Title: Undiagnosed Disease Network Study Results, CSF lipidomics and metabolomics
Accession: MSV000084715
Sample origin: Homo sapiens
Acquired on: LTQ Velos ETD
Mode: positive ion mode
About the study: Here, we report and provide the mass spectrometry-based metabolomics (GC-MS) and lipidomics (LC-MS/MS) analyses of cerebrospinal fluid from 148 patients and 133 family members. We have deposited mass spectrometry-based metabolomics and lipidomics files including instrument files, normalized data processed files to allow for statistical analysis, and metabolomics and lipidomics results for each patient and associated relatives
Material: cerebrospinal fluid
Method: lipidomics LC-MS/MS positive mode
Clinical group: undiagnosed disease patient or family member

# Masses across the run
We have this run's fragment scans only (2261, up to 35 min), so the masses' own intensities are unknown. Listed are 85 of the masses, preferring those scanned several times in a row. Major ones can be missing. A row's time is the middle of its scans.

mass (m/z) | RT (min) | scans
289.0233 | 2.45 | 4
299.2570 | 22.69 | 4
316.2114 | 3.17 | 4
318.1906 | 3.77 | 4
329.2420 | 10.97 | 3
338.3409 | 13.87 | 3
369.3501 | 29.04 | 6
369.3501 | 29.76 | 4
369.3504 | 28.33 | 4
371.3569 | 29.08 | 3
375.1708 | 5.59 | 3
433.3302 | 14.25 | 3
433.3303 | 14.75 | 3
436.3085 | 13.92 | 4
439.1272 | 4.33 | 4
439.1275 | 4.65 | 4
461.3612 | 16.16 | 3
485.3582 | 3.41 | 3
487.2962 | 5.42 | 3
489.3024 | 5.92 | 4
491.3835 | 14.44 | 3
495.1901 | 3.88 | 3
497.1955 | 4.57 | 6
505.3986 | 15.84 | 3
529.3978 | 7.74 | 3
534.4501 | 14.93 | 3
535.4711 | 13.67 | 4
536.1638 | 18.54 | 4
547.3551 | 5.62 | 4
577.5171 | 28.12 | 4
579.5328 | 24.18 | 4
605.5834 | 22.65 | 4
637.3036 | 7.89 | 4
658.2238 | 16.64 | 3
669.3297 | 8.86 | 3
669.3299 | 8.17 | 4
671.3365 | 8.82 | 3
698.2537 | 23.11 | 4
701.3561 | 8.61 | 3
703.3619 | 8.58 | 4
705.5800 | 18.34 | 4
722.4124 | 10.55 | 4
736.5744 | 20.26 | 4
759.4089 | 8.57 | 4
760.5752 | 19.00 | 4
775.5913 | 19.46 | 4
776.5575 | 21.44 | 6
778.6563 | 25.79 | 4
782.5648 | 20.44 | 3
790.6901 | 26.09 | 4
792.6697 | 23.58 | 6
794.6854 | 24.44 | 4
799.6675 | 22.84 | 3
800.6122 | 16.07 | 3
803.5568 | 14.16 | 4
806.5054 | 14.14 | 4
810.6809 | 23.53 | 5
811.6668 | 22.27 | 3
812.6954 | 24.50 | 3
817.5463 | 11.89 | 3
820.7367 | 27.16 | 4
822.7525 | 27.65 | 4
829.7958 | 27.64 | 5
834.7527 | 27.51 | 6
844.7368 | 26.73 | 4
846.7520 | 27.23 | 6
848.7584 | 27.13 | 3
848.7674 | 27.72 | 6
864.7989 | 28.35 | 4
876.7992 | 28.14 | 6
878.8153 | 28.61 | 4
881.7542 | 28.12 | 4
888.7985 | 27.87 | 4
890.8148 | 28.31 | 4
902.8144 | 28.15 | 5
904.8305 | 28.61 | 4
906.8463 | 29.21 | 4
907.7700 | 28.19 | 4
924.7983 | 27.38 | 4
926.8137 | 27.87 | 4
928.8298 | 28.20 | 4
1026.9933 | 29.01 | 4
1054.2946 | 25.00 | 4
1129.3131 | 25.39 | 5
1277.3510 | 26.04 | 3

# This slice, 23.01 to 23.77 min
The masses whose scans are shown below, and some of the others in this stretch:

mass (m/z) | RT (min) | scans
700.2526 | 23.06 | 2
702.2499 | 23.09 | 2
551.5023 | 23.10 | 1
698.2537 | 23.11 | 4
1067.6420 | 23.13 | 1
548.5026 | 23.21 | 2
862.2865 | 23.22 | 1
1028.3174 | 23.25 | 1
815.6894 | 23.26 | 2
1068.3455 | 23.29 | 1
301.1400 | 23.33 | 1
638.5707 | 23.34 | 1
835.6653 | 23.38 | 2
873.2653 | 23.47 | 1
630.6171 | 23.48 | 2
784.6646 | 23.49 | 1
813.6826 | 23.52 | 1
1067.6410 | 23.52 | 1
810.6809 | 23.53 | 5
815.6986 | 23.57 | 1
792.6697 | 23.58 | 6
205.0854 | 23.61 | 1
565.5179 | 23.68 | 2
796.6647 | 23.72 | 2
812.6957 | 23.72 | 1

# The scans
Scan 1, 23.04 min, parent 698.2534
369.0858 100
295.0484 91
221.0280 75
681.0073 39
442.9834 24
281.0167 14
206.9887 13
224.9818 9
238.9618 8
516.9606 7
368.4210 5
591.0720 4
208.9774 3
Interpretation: Reads as siloxane background ion. This scan alone may not settle the call. Estimated probability 0.93.

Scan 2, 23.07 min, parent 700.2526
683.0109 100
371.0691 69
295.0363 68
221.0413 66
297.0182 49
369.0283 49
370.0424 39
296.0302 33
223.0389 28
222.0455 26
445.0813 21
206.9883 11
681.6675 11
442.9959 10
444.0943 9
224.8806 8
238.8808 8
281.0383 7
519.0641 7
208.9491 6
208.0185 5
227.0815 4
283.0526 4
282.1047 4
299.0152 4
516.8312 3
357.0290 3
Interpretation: Reads as siloxane background ion. This scan alone may not settle the call. Estimated probability 0.93.

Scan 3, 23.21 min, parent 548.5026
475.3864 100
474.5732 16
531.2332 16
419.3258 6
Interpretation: Ion formula C35H66NO3+; adduct and structure open. This scan alone may not settle the call. Some main peaks are unassigned, so the spectrum may be mixed.

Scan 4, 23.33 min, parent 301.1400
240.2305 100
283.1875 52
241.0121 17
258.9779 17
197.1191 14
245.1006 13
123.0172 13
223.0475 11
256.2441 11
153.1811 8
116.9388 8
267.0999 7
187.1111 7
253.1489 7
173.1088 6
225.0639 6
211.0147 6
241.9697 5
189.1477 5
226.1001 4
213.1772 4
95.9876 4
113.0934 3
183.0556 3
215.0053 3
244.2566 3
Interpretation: Ion formula C16H22NaO4+; adduct and structure open. This ion alone may not settle the call.

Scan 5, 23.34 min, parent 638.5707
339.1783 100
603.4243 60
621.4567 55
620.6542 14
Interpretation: Ion formula probably C39H76NO5+. This scan alone may not settle the call. Some main peaks are unassigned, so the spectrum may be mixed.

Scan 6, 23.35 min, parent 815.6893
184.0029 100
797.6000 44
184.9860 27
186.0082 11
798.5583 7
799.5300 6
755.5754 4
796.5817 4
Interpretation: Ion formula probably C47H94N2O6P+. What was isolated is the M+2 isotope of that ion.

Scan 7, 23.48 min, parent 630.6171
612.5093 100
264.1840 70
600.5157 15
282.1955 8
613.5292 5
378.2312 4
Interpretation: Ion formula C42H80NO2+; adduct and structure open. This scan alone may not settle the call. Some main peaks are unassigned, so the spectrum may be mixed.

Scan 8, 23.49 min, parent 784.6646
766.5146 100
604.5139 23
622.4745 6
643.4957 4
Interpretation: Ion formula C46H90NO8+; adduct and structure open. This scan alone may not settle the call. Some main peaks are unassigned, so the spectrum may be mixed.

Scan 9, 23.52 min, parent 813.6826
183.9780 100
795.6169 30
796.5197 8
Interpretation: Ion formula probably C47H94N2O6P+. This scan alone may not settle the call.

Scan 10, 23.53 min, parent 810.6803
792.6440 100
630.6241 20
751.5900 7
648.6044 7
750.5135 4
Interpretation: Ion formula probably C48H92NO8+. Estimated probability 0.82.
Assigned peaks: 792.6440 C48H88O8+•

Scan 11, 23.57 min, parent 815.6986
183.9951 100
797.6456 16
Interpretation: Ion formula probably C47H96N2O6P+. This scan alone may not settle the call.

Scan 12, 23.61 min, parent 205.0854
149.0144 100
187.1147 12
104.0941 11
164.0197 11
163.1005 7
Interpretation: Ion formula C12H13O3+; adduct and structure open. This scan alone may not settle the call. Some main peaks are unassigned, so the spectrum may be mixed.

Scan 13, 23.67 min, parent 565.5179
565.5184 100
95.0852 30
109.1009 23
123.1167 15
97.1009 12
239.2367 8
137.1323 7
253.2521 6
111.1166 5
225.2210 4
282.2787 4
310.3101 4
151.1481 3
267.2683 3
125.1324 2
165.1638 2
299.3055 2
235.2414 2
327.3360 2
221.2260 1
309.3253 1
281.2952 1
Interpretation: Ion formula probably C36H69O4+.
Assigned peaks: 565.5184 C36H69O4+ precursor | 267.2683 C18H35O+ | 253.2521 C17H33O+ | 239.2367 C16H31O+ | 235.2414 C17H31+ | 225.2210 C15H29O+ | 221.2260 C16H29+ | 165.1638 C12H21+ | 151.1481 C11H19+ | 137.1323 C10H17+ | 125.1324 C9H17+ | 123.1167 C9H15+ | 111.1166 C8H15+ | 109.1009 C8H13+ | 97.1009 C7H13+ | 95.0852 C7H11+

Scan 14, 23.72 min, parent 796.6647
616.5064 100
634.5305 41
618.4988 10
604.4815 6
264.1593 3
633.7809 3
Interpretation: Ion formula C47H90NO8+; adduct and structure open. This scan alone may not settle the call. Some main peaks are unassigned, so the spectrum may be mixed.

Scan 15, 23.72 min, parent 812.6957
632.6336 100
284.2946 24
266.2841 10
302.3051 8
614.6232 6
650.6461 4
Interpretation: A weak lead: HexCer 42:1;O2, C48H93NO8, [M+H]+. Estimated probability 0.62.
Assigned peaks: 632.6336 C42H82NO2+ | 614.6232 C42H80NO+ | 302.3051 C18H40NO2+ | 284.2946 C18H38NO+ | 266.2841 C18H36N+

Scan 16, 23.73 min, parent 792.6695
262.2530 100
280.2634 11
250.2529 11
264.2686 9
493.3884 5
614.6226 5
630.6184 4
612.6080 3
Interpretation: A weak lead: HexCer 42:2;O2, C48H91NO8, [M+H-H2O]+. Estimated probability 0.61.
Assigned peaks: 614.6226 C42H80NO+ | 493.3884 C30H53O5+ | 280.2634 C18H34NO+ | 264.2686 C18H34N+ | 262.2530 C18H32N+ | 250.2529 C17H32N+

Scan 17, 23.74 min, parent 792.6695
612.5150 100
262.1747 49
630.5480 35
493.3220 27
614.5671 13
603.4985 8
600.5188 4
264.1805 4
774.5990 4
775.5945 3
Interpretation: Ion formula C48H90NO7+; adduct and structure open. This scan alone may not settle the call.

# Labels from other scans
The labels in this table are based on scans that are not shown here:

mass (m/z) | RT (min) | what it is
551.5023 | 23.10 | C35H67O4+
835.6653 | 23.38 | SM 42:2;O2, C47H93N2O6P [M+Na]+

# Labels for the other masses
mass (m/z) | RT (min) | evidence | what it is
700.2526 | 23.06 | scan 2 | probably a siloxane background ion
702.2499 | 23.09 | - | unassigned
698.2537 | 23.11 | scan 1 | probably a siloxane background ion
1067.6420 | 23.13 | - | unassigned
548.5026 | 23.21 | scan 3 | probably C35H66NO3+ (the spectrum may be mixed)
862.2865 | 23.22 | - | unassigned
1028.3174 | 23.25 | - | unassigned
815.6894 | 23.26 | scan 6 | perhaps an isotope peak of C47H94N2O6P+
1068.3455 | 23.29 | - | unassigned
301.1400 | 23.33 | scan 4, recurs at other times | probably C16H22NaO4+ (perhaps background, or a peak's tail)
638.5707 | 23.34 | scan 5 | tentatively C39H76NO5+ (the spectrum may be mixed)
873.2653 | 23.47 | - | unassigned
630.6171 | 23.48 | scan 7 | probably C42H80NO2+ (the spectrum may be mixed)
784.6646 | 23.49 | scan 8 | probably C46H90NO8+ (the spectrum may be mixed)
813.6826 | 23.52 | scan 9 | tentatively C47H94N2O6P+
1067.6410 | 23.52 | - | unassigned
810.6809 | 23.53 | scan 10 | tentatively C48H92NO8+
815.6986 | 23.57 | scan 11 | tentatively C47H96N2O6P+
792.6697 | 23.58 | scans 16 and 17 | tentatively HexCer 42:2;O2, C48H91NO8 [M+H-H2O]+
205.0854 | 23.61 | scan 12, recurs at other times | probably C12H13O3+ (the spectrum may be mixed) (perhaps background, or a peak's tail)
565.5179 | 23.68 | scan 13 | tentatively C36H69O4+
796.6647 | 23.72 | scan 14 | probably C47H90NO8+ (the spectrum may be mixed)
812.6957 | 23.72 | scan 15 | tentatively HexCer 42:1;O2, C48H93NO8 [M+H]+